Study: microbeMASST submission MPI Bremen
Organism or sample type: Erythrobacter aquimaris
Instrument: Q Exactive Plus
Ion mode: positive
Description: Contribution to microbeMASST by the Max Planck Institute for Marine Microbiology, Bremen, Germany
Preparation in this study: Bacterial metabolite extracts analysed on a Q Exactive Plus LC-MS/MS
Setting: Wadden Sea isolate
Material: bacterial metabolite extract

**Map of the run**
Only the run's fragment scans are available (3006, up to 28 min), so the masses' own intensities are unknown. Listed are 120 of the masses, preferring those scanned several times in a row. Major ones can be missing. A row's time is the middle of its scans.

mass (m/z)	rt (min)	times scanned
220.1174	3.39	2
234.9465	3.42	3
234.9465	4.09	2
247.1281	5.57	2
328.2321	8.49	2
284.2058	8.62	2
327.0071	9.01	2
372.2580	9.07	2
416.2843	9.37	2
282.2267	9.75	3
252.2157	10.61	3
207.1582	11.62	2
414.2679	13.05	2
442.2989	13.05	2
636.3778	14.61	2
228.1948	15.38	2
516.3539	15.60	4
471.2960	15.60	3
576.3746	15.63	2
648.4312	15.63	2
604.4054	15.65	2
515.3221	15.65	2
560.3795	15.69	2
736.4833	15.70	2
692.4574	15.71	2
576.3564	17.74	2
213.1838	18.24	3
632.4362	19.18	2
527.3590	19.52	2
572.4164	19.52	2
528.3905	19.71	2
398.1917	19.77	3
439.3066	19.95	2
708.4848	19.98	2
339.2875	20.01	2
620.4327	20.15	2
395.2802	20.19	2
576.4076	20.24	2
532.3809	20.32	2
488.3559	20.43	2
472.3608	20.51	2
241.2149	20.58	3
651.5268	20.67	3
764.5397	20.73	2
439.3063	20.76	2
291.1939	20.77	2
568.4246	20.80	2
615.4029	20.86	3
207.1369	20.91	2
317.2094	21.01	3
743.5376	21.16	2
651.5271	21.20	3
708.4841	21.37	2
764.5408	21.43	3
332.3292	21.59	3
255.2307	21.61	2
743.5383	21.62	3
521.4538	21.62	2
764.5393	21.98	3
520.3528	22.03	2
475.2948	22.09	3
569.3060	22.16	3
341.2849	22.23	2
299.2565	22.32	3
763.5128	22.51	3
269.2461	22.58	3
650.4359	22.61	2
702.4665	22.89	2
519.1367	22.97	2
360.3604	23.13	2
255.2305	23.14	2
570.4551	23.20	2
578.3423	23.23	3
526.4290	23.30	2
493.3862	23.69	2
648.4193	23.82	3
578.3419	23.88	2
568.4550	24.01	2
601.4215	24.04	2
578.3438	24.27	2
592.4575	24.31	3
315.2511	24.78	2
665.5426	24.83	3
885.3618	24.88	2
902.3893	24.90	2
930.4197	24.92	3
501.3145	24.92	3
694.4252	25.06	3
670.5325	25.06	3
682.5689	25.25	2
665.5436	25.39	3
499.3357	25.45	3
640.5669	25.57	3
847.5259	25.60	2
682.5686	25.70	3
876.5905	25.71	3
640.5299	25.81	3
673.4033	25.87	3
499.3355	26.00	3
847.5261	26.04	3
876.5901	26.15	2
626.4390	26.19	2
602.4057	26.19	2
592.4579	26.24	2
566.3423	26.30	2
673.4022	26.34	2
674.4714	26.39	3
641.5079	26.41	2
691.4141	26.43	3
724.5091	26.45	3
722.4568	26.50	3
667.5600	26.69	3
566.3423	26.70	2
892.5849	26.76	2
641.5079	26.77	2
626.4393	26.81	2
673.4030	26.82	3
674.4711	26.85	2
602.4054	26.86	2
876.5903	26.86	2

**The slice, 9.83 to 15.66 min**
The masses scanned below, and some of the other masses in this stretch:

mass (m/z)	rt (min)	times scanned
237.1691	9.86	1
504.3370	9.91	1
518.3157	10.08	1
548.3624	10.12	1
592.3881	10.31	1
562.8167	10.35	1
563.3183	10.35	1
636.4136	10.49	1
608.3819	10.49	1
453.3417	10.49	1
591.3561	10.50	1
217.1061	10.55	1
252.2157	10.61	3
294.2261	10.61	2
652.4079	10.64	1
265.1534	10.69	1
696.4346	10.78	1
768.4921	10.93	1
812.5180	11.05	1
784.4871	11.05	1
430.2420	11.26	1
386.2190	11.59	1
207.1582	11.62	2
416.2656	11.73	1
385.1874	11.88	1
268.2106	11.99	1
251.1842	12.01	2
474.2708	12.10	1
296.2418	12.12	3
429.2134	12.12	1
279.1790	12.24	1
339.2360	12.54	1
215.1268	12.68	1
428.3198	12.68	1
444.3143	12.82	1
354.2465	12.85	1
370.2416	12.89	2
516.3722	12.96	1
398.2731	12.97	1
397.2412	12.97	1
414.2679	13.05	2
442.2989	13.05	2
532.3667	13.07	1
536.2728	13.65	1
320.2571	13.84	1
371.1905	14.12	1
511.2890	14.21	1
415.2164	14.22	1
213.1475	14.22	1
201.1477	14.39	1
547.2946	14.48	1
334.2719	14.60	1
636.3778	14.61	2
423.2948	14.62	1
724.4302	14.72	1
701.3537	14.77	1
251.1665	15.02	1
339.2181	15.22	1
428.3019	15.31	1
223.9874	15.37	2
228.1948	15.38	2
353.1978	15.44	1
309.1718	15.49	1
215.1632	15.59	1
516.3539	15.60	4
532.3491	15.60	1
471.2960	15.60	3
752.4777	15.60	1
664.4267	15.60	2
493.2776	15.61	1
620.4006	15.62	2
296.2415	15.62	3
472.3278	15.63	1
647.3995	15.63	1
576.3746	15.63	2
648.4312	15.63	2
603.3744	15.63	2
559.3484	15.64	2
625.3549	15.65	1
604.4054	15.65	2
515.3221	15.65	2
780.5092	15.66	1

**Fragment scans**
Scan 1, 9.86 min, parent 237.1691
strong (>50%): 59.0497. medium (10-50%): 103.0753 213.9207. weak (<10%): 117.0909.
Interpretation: C11H25O5+; most likely C11H24O5 as [M+H]+. No structure assigned. Estimated probability 0.98. Class: Organooxygen compounds.
Fragment ions: 59.0497: C3H7O+ (C8H18O4 lost) | 103.0753: C5H11O2+ (C6H14O3 lost)

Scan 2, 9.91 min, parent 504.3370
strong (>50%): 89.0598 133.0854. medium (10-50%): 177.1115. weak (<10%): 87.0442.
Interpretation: [M+NH4]+ of C22H46O11; best candidate, uncertain: CCOCCOCCOCCOCCOCCOCCOCCOCCOCCOCCO. Estimated probability 0.63. Class: Organooxygen compounds.
Chance of each structure for C22H46O11 [M+NH4]+: CCOCCOCCOCCOCCOCCOCCOCCOCCOCCOCCO 0.63 | OCCOCCOCCOCCOCCCCOCCOCCOCCOCCOCCO 0.03 | none of these 0.34
Fragment ions: 87.0442: C4H7O2+ | 89.0598: C4H9O2+ | 133.0854: C6H13O3+ | 177.1115: C8H17O4+

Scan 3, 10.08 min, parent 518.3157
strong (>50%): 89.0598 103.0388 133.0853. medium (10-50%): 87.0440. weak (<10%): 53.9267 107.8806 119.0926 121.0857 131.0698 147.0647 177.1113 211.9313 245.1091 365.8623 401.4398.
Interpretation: C22H48NO12+; most likely C22H44O12 as [M+NH4]+. No structure assigned. Estimated probability 0.91. Class: Carboxylic acids and derivatives.
Chance of each structure for C22H44O12 [M+NH4]+: CCOC(=O)COCCOCCOCCOCCOCCOCCOCCOCCOCCO (in silico) 0.20 | COC(=O)CCOCCOCCOCCOCCOCCOCCOCCOCCOCCO 0.03 | none of these 0.77
Fragment ions: 87.0440: C4H7O2+ | 89.0598: C4H9O2+ | 103.0388: C4H7O3+ | 121.0857: C5H13O3+ | 131.0698: C6H11O3+ | 133.0853: C6H13O3+ | 147.0647: C6H11O4+ | 177.1113: C8H17O4+

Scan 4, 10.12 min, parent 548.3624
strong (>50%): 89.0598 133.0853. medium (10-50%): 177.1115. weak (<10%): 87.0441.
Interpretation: C24H54NO12+; most likely C24H50O12 as [M+NH4]+. No structure assigned. Estimated probability 0.95. Class: Organooxygen compounds.
Chance of each structure for C24H50O12 [M+NH4]+: CCOCCOCCOCCOCCOCCOCCOCCOCCOCCOCCOCCO (in silico) 0.13 | none of these 0.87
Fragment ions: 87.0441: C4H7O2+ | 89.0598: C4H9O2+ | 133.0853: C6H13O3+ | 177.1115: C8H17O4+

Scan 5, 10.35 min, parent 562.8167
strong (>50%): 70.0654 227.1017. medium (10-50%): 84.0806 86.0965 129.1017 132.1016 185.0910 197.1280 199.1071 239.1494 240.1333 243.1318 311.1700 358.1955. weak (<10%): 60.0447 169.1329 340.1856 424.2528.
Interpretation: Fragments with one fitting formula: 132.1016 C6H14NO2+, 86.0965 C5H12N+, 84.0806 C5H10N+, 70.0654 C4H8N+, 60.0447 C2H6NO+. Often a marker: 86.0965 (leucine or isoleucine immonium), 84.0806 (lysine or pipecolate immonium), 70.0654 (proline immonium); isomers are possible. No formula scored well. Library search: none.

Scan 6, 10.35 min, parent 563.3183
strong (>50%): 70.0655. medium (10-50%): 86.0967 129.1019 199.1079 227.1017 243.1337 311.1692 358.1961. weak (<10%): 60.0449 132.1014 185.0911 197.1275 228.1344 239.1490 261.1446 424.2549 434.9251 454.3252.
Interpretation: Fragments with one fitting formula: 129.1019 C6H13N2O+, 86.0967 C5H12N+, 70.0655 C4H8N+, 60.0449 C2H6NO+. Often a marker: 86.0967 (leucine or isoleucine immonium), 70.0655 (proline immonium); isomers are possible. No formula scored well. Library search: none.

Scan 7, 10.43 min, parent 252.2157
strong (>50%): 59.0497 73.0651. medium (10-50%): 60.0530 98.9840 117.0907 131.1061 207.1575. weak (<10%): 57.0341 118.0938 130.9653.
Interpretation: C12H30NO4+; most likely C12H26O4 as [M+NH4]+. No structure assigned. Estimated probability 0.92. Class: Organooxygen compounds.
Fragment ions: 57.0341: C3H5O+ | 59.0497: C3H7O+ | 73.0651: C4H9O+ | 117.0907: C6H13O2+ | 131.1061: C7H15O2+

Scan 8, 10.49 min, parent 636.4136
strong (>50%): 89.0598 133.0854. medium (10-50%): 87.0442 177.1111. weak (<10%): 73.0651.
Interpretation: C28H62NO14+; most likely C28H58O14 as [M+NH4]+. No structure assigned. Estimated probability 0.94. Class: Organooxygen compounds.
Chance of each structure for C28H58O14 [M+NH4]+: CCOCCOCCOCCOCCOCCOCCOCCOCCOCCOCCOCCOCCOCCO 0.19 | OCCOCCOCCOCCOCCOCCOCCCCOCCOCCOCCOCCOCCOCCO (in silico) 0.13 | none of these 0.68
Fragment ions: 87.0442: C4H7O2+ | 89.0598: C4H9O2+ | 133.0854: C6H13O3+ | 177.1111: C8H17O4+

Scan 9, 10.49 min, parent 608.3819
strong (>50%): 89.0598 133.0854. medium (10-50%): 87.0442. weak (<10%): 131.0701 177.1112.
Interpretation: Best structure, with high confidence: HO-PEG13-OH, OCCOCCOCCOCCOCCOCCOCCOCCOCCOCCOCCOCCOCCO (C26H54O14, [M+NH4]+). Estimated probability 0.97. Class: Organooxygen compounds.
Chance of each structure for C26H54O14 [M+NH4]+: HO-PEG13-OH, OCCOCCOCCOCCOCCOCCOCCOCCOCCOCCOCCOCCOCCO 0.97 | none of these 0.03
Fragment ions: 87.0442: C4H7O2+ | 89.0598: C4H9O2+ (piece *CCOCCO) | 133.0854: C6H13O3+ (piece *CCOCCOCCO) | 177.1112: C8H17O4+ (piece *CCOCCOCCOCCO)

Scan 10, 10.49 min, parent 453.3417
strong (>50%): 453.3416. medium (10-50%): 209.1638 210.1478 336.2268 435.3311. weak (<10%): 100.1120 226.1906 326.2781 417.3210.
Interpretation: [M+H]+ of C24H44N4O4; best candidate, uncertain: O=C1CCCCC(=O)NCCCCCCNC(=O)CCCCC(=O)NCCCCCCN1. Estimated probability 0.63. Class: Lactams.
Chance of each structure for C24H44N4O4 [M+H]+: O=C1CCCCC(=O)NCCCCCCNC(=O)CCCCC(=O)NCCCCCCN1 0.63 | O=C1CCCCCNC(=O)CCCCCNC(=O)CCCCCNC(=O)CCCCCN1 0.08 | none of these 0.29
Fragment ions: 100.1120: C6H14N+ | 209.1638: C12H21N2O+ | 210.1478: C12H20NO2+ | 226.1906: C12H24N3O+ | 336.2268: C18H30N3O3+ (C6H15NO lost) | 435.3311: C24H43N4O3+ (H2O lost) | 453.3416: C24H45N4O4+ (precursor)

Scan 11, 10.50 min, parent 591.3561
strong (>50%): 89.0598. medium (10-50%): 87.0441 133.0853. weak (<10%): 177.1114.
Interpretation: Elutes with scan 9, and the two masses fit one molecule, C26H54O14, as [M+NH4]+ there and [M+H]+ here. Best structure, with high confidence: HO-PEG13-OH, OCCOCCOCCOCCOCCOCCOCCOCCOCCOCCOCCOCCOCCO (C26H54O14, [M+H]+). Estimated probability 0.97. Class: Organooxygen compounds.
Chance of each structure for C26H54O14 [M+H]+: HO-PEG13-OH, OCCOCCOCCOCCOCCOCCOCCOCCOCCOCCOCCOCCOCCO 0.97 | none of these 0.03
Fragment ions: 87.0441: C4H7O2+ | 89.0598: C4H9O2+ (piece *CCOCCO) | 133.0853: C6H13O3+ (piece *CCOCCOCCO)

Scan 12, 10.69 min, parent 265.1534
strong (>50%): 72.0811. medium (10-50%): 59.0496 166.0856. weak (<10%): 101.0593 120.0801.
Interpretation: [M+H]+ of C14H20N2O3; probably Valylphenylalanine, CC(C)C(N)C(=O)NC(Cc1ccccc1)C(=O)O or a near isomer. Estimated probability 0.74. Class: Carboxylic acids and derivatives.
Fragment ions: 59.0496: C3H7O+ | 72.0811: C4H10N+ (C10H11NO3 lost) | 166.0856: C9H12NO2+ (C5H9NO lost)

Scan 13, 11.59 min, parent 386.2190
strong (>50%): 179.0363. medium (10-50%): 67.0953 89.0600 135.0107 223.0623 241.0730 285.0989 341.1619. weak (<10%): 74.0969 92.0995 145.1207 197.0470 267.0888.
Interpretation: Neutral losses: C2H7N to 341.1619. Fragments with one fitting formula: 89.0600 C4H9O2+, 74.0969 C4H12N+. Often a marker: 89.0600 (polyethylene glycol unit); isomers are possible. No formula scored well. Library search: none.

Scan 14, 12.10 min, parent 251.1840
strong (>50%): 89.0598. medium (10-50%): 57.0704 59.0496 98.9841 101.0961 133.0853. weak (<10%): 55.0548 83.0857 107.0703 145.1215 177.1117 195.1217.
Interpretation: Ion formula C12H27O5+; adduct and structure open. Estimated probability 1.00. Class: Organooxygen compounds. Possibly formed in the source.
Fragment ions: 55.0548: C4H7+ | 57.0704: C4H9+ (C8H18O5 lost) | 59.0496: C3H7O+ (C9H20O4 lost) | 83.0857: C6H11+ | 89.0598: C4H9O2+ (C8H18O3 lost) | 101.0961: C6H13O+ (C6H14O4 lost) | 133.0853: C6H13O3+ (C6H14O2 lost) | 145.1215: C8H17O2+ (C4H10O3 lost) | 195.1217: C8H19O5+ (C4H8 lost)

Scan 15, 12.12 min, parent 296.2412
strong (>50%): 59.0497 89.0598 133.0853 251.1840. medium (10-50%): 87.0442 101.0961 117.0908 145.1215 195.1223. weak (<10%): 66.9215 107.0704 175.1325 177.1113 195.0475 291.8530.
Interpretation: C14H34NO5+; most likely C14H30O5 as [M+NH4]+. No structure assigned. Estimated probability 0.96. Class: Organooxygen compounds.
Chance of each structure for C14H30O5 [M+NH4]+: 1-[2-[2-[2-(2-ethoxyethoxy)ethoxy]ethoxy]ethoxy]butane, CCCCOCCOCCOCCOCCOCC 0.48 | none of these 0.52
Fragment ions: 59.0497: C3H7O+ | 87.0442: C4H7O2+ | 89.0598: C4H9O2+ | 101.0961: C6H13O+ | 107.0704: C4H11O3+ (C10H23NO2 lost) | 117.0908: C6H13O2+ | 133.0853: C6H13O3+ | 145.1215: C8H17O2+ | 195.1223: C8H19O5+ (C6H15N lost) | 251.1840: C12H27O5+ (C2H7N lost)

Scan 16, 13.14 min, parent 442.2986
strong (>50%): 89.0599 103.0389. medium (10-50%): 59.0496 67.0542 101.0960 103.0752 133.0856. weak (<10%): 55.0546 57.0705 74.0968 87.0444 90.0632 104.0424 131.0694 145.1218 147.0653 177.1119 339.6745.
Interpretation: C20H44NO9+; most likely C20H40O9 as [M+NH4]+. No structure assigned. Estimated probability 0.98. Class: Carboxylic acids and derivatives.
Fragment ions: 55.0546: C4H7+ | 57.0705: C4H9+ | 59.0496: C3H7O+ | 67.0542: C5H7+ | 87.0444: C4H7O2+ | 89.0599: C4H9O2+ | 101.0960: C6H13O+ | 103.0389: C4H7O3+ | 103.0752: C5H11O2+ | 131.0694: C6H11O3+ | 133.0856: C6H13O3+ | 145.1218: C8H17O2+ | 147.0653: C6H11O4+ | 177.1119: C8H17O4+

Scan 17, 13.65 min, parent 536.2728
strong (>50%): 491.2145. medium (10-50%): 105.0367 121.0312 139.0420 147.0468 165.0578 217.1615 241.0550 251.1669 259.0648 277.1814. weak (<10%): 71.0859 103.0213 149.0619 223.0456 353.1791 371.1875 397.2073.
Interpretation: Fragments with one fitting formula: 71.0859 C5H11+. No formula scored well. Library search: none.

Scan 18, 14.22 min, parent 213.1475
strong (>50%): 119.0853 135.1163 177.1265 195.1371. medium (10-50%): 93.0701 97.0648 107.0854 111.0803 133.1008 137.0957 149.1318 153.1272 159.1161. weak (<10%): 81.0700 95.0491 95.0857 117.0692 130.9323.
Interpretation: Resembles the [M+H]+ spectrum of Loliolide (CC1(C)CC(O)CC2(C)OC(=O)C=C12, m/z 197.1172); the precursor differs by +CH4. Formula C12H20O3, [M+H]+. The formula is firmer than the structure.
Fragment ions: 81.0700: C6H9+ (C6H12O3 lost) | 93.0701: C7H9+ (C5H12O3 lost) | 95.0491: C6H7O+ (C6H14O2 lost) | 95.0857: C7H11+ (C5H10O3 lost) | 107.0854: C8H11+ (C4H10O3 lost) | 111.0803: C7H11O+ (C5H10O2 lost) | 119.0853: C9H11+ | 133.1008: C10H13+ | 135.1163: C10H15+ (C2H6O3 lost) | 137.0957: C9H13O+ (C3H8O2 lost) | 149.1318: C11H17+ (CH2O2 + H2O lost) | 153.1272: C10H17O+ (C2H4O2 lost) | 159.1161: C12H15+ (3 H2O lost) | 177.1265: C12H17O+ (2 H2O lost) | 195.1371: C12H19O2+ (H2O lost)

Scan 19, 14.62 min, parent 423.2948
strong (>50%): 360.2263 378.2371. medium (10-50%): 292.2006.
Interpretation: Ranked ion formulas (unconfirmed): C22H39N4O4+, score 0.41. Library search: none.

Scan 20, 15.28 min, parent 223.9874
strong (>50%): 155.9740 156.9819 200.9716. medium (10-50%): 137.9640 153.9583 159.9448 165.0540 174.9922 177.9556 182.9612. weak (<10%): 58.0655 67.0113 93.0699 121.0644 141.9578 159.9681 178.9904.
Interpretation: Likely inorganic or metal-containing ion. Estimated probability 0.80.

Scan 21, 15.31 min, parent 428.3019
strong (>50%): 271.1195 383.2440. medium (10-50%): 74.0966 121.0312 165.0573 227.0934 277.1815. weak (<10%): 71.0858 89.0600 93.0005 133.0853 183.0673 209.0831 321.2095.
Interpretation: Fragments with one fitting formula: 89.0600 C4H9O2+, 74.0966 C4H12N+. No formula scored well. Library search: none.

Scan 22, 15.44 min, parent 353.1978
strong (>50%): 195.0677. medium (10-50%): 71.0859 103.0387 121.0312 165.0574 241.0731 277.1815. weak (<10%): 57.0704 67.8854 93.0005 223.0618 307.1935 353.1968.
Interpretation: Best ion formula, uncertain: C16H33O6S+. Estimated probability 0.51.
Fragment ions: 57.0704: C4H9+ | 71.0859: C5H11+ | 93.0005: C2H5O2S+ | 103.0387: C4H7O3+ | 121.0312: C4H9O2S+ | 165.0574: C6H13O3S+ (C10H20O3 lost) | 195.0677: C7H15O4S+ (C9H18O2 lost) | 241.0731: C8H17O6S+ (C8H16 lost) | 277.1815: C14H29O3S+ (C2H4O3 lost) | 307.1935: C15H31O4S+ (CH2O2 lost) | 353.1968: C16H33O6S+ (precursor)

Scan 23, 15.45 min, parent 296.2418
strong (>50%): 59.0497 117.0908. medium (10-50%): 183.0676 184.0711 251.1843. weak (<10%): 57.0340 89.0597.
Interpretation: Best ion formula, uncertain: C14H34NO5+. Estimated probability 0.71.
Chance of each structure for C14H30O5 [M+NH4]+: CCOCC(C)OCC(C)OCC(C)OCC(C)O 0.27 | 2-[2-[2-(2-ethoxypropoxy)propoxy]propoxy]propan-1-ol, CCOC(C)COC(C)COC(C)COC(C)CO 0.08 | CCOCCCOCCCOCCCOCCCO (in silico) 0.03 | none of these 0.62
Fragment ions: 59.0497: C3H7O+ | 89.0597: C4H9O2+ | 117.0908: C6H13O2+ | 251.1843: C12H27O5+ (C2H7N lost)

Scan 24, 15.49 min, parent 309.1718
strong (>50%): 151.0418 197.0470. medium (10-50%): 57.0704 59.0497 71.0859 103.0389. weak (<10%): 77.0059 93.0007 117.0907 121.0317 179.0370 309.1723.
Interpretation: Ranked ion formulas (unconfirmed): C14H29O5S+, score 0.66. Top candidate: [M+H]+ of C14H28O5S. Assuming C14H29O5S+: fragment formulas: 197.0470 C6H13O5S+, 179.0370 C6H11O4S+, 151.0418 C5H11O3S+, 121.0317 C4H9O2S+, 103.0389 C4H7O3+, 93.0007 C2H5O2S+, 77.0059 C2H5OS+, 71.0859 C5H11+, 59.0497 C3H7O+, 57.0704 C4H9+. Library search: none.

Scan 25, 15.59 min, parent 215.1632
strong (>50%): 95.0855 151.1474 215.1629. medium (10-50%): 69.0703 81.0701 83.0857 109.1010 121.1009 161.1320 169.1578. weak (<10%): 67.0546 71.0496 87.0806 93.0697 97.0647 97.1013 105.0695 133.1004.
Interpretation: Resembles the [M+H-H2O]+ spectrum of Dodecanedioic acid (O=C(O)CCCCCCCCCCC(=O)O, m/z 213.1485); the precursor differs by +H2. That gives C12H23O3+. Reads as two more hydrogens (a reduced form). The link is tentative.
Fragment ions: 67.0546: C5H7+ (C7H16O3 lost) | 69.0703: C5H9+ (C7H14O3 lost) | 71.0496: C4H7O+ (C8H16O2 lost) | 81.0701: C6H9+ (C6H14O3 lost) | 83.0857: C6H11+ (C6H12O3 lost) | 87.0806: C5H11O+ (C7H12O2 lost) | 93.0697: C7H9+ | 95.0855: C7H11+ (C5H12O3 lost) | 97.0647: C6H9O+ (C6H14O2 lost) | 97.1013: C7H13+ (C5H10O3 lost) | 105.0695: C8H9+ | 109.1010: C8H13+ (C4H10O3 lost) | 121.1009: C9H13+ | 133.1004: C10H13+ | 151.1474: C11H19+ (CH2O2 + H2O lost) | 161.1320: C12H17+ (3 H2O lost) | 169.1578: C11H21O+ (CH2O2 lost) | 215.1629: C12H23O3+ (precursor)

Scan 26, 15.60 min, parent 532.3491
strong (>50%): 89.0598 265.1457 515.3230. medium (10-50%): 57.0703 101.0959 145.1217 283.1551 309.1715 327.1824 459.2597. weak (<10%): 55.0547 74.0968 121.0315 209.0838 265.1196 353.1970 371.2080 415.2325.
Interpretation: C24H54NO9S+; most likely C24H50O9S as [M+NH4]+. No structure assigned. Estimated probability 0.76.
Fragment ions: 55.0547: C4H7+ | 57.0703: C4H9+ | 89.0598: C4H9O2+ | 101.0959: C6H13O+ | 121.0315: C4H9O2S+ | 145.1217: C8H17O2+ | 209.0838: C8H17O4S+ | 265.1457: C12H25O4S+ | 327.1824: C14H31O6S+ | 371.2080: C16H35O7S+ (C8H19NO2 lost) | 459.2597: C20H43O9S+ (C4H11N lost) | 515.3230: C24H51O9S+ (NH3 lost)

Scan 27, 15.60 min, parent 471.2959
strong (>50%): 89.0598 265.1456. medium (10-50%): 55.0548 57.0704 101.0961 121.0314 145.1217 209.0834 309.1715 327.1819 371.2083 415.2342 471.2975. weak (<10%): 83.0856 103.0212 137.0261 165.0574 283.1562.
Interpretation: C22H47O8S+; most likely C22H46O8S as [M+H]+. No structure assigned. This ion alone may not settle the call. Estimated probability 0.73.
Fragment ions: 55.0548: C4H7+ | 57.0704: C4H9+ | 83.0856: C6H11+ | 89.0598: C4H9O2+ | 101.0961: C6H13O+ | 103.0212: C4H7OS+ | 121.0314: C4H9O2S+ | 137.0261: C4H9O3S+ | 145.1217: C8H17O2+ | 165.0574: C6H13O3S+ | 209.0834: C8H17O4S+ | 265.1456: C12H25O4S+ | 283.1562: C12H27O5S+ (C10H20O3 lost) | 309.1715: C14H29O5S+ (C8H18O3 lost) | 327.1819: C14H31O6S+ (C8H16O2 lost) | 371.2083: C16H35O7S+ (C6H12O lost) | 415.2342: C18H39O8S+ (C4H8 lost) | 471.2975: C22H47O8S+ (precursor)

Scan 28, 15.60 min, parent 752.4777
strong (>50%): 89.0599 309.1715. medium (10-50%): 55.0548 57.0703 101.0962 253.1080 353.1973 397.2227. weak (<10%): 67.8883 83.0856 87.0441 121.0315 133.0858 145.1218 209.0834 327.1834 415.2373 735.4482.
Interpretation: Best ion formula, uncertain: C34H74NO14S+. Estimated probability 0.58.
Fragment ions: 55.0548: C4H7+ | 57.0703: C4H9+ | 83.0856: C6H11+ | 87.0441: C4H7O2+ | 89.0599: C4H9O2+ | 101.0962: C6H13O+ | 121.0315: C4H9O2S+ | 133.0858: C6H13O3+ | 145.1218: C8H17O2+ | 209.0834: C8H17O4S+ | 309.1715: C14H29O5S+ | 327.1834: C14H31O6S+ | 353.1973: C16H33O6S+ | 397.2227: C21H33O7+

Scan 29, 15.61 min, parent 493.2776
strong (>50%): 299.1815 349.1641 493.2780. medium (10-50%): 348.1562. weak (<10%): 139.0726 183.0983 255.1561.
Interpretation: Comes out with scan 27, and the two masses fit one molecule, C22H46O8S, as [M+H]+ there and [M+Na]+ here. The ion is then C22H46NaO8S+.
Chance of each structure for C22H46O8S [M+Na]+: CCCCOCCOCCOCCOCCOCCS(=O)CCOCCOCCCC (in silico) 0.19 | none of these 0.81
Fragment ions: 183.0983: C8H16NaO3+ | 255.1561: C12H24NaO4+ | 299.1815: C14H28NaO5+ (C8H18O3S lost) | 349.1641: C14H30NaO6S+ (C8H16O2 lost) | 493.2780: C22H46NaO8S+ (precursor)

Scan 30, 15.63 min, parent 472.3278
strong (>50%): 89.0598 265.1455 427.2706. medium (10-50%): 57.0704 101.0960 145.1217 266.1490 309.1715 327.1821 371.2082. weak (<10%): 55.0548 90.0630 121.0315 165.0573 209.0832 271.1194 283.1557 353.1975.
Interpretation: Neutral losses: C2H7N to 427.2706. Fragments with one fitting formula: 101.0960 C6H13O+, 89.0598 C4H9O2+, 57.0704 C4H9+, 55.0548 C4H7+. Often a marker: 89.0598 (polyethylene glycol unit); isomers are possible. No formula scored well. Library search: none.

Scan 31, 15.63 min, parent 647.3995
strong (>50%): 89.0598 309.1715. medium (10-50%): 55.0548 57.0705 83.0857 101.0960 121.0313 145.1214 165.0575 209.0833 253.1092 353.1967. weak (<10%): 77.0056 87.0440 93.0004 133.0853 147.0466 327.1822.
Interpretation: Fragments with one fitting formula: 101.0960 C6H13O+, 89.0598 C4H9O2+, 87.0440 C4H7O2+, 83.0857 C6H11+, 57.0705 C4H9+, 55.0548 C4H7+. Often a marker: 89.0598 (polyethylene glycol unit); isomers are possible. No formula scored well. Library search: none.

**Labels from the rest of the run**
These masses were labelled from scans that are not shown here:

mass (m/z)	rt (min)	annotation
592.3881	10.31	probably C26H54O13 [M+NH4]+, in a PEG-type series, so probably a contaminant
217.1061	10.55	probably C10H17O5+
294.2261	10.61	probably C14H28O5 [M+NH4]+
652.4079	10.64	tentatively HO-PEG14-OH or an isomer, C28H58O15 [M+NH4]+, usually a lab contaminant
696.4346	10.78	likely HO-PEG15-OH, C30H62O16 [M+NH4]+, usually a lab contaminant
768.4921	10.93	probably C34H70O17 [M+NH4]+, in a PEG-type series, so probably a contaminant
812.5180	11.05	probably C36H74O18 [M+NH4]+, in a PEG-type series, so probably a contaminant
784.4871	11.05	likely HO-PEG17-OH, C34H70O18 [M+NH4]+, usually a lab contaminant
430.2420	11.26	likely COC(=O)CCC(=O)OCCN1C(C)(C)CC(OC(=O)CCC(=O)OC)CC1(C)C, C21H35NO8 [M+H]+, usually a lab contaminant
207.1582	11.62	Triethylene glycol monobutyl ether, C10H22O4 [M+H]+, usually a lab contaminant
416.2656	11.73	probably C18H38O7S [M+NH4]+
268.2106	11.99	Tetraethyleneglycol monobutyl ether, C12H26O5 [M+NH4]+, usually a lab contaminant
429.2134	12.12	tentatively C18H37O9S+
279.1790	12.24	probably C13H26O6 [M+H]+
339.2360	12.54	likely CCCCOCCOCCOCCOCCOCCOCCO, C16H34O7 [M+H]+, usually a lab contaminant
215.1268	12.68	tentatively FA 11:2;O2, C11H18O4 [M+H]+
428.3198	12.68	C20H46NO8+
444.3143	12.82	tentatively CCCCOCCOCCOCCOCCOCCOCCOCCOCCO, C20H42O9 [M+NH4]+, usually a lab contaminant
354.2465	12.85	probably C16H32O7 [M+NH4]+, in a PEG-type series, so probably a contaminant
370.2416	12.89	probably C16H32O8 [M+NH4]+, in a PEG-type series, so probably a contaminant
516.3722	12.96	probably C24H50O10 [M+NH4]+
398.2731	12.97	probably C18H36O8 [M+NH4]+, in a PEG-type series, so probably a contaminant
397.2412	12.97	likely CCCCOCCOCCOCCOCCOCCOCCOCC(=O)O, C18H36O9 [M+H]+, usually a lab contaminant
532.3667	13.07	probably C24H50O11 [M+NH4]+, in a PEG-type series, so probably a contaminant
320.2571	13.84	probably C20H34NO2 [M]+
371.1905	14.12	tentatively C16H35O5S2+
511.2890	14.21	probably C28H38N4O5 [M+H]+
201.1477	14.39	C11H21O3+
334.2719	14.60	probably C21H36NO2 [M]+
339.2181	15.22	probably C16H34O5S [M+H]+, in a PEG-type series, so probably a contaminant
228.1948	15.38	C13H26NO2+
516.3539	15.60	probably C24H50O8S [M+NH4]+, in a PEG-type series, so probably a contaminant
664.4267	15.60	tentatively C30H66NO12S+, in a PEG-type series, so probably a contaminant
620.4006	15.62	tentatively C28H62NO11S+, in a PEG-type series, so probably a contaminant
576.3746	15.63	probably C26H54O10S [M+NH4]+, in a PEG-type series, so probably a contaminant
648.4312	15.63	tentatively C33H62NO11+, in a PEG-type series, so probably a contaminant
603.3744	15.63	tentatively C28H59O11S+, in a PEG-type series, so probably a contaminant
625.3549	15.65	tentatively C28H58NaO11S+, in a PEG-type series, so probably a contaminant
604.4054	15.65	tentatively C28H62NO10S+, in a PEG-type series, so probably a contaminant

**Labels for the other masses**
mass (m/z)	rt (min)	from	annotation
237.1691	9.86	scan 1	probably C11H24O5 [M+H]+
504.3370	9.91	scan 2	tentatively CCOCCOCCOCCOCCOCCOCCOCCOCCOCCOCCO, C22H46O11 [M+NH4]+, usually a lab contaminant
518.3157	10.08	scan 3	probably C22H44O12 [M+NH4]+
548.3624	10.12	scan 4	probably C24H50O12 [M+NH4]+, in a PEG-type series, so probably a contaminant
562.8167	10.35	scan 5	unlabelled
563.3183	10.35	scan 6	unlabelled
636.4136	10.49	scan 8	probably C28H58O14 [M+NH4]+, in a PEG-type series, so probably a contaminant
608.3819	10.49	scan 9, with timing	probably [M+NH4]+ of the molecule that gives 591.3561 (HO-PEG13-OH), usually a lab contaminant
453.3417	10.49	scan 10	tentatively O=C1CCCCC(=O)NCCCCCCNC(=O)CCCCC(=O)NCCCCCCN1, C24H44N4O4 [M+H]+, usually a lab contaminant
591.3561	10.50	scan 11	HO-PEG13-OH, C26H54O14 [M+H]+, usually a lab contaminant
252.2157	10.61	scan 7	probably C12H26O4 [M+NH4]+
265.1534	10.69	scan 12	likely Valylphenylalanine or an isomer, C14H20N2O3 [M+H]+
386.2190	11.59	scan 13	unlabelled
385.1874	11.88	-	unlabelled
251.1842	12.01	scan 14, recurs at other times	C12H27O5+ (perhaps background, or a peak's tail)
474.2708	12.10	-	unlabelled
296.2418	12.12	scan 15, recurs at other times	probably C14H30O5 [M+NH4]+ (perhaps background, or a peak's tail)
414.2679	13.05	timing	probably [M+NH4]+ of the molecule that gives 397.2412 (likely CCCCOCCOCCOCCOCCOCCOCCOCC(=O)O), usually a lab contaminant
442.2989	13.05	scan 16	probably C20H40O9 [M+NH4]+, in a PEG-type series, so probably a contaminant
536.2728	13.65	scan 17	unlabelled
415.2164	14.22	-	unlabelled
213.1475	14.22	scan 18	probably C12H20O3 [M+H]+
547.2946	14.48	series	probably a PEG-type polymer or detergent, in a series 44.026 Da apart in neutral mass
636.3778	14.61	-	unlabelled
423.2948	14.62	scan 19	unlabelled
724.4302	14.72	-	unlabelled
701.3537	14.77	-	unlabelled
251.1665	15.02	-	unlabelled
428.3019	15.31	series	probably a PEG-type polymer or detergent, in a series 44.026 Da apart in neutral mass
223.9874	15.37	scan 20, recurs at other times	probably an inorganic or metal-containing ion (perhaps background, or a peak's tail)
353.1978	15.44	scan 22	tentatively C16H33O6S+
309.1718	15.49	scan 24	unlabelled
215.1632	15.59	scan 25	C12H23O3+
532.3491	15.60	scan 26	probably C24H50O9S [M+NH4]+, in a PEG-type series, so probably a contaminant
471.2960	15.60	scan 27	probably C22H46O8S [M+H]+, in a PEG-type series, so probably a contaminant
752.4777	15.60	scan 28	tentatively C34H74NO14S+, in a PEG-type series, so probably a contaminant
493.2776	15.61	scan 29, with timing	probably [M+Na]+ of the molecule that gives 471.2960 (C22H46O8S), in a PEG-type series, so probably a contaminant
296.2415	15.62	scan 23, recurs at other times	tentatively C14H34NO5+ (perhaps background, or a peak's tail)
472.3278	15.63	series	probably a PEG-type polymer or detergent, in a series 44.026 Da apart in neutral mass
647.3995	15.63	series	probably a PEG-type polymer or detergent, in a series 44.026 Da apart in neutral mass
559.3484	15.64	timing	probably [M+H]+ of the molecule that gives 576.3746 (C26H54O10S), in a PEG-type series, so probably a contaminant
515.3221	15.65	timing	probably [M+H]+ of the molecule that gives 532.3491 (C24H50O9S), in a PEG-type series, so probably a contaminant
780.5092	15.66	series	probably a PEG-type polymer or detergent, in a series 44.026 Da apart in neutral mass

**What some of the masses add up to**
- At 10.50 min, 2 masses probably come from one molecule, HO-PEG13-OH (C26H54O14), usually a lab contaminant: 591.3561 [M+H]+ and 608.3819 [M+NH4]+.
- At 12.97 min, 2 masses probably come from one molecule, likely CCCCOCCOCCOCCOCCOCCOCCOCC(=O)O (C18H36O9), usually a lab contaminant: 397.2412 [M+H]+ and 414.2679 [M+NH4]+.
- At 15.60 min, 2 masses probably come from one molecule, C24H50O9S, in a PEG-type series, so probably a contaminant: 532.3491 [M+NH4]+ and 515.3221 [M+H]+.
- At 15.60 min, 2 masses probably come from one molecule, C22H46O8S, in a PEG-type series, so probably a contaminant: 471.2960 [M+H]+ and 493.2776 [M+Na]+.
- At 15.63 min, 2 masses probably come from one molecule, C26H54O10S, in a PEG-type series, so probably a contaminant: 576.3746 [M+NH4]+ and 559.3484 [M+H]+.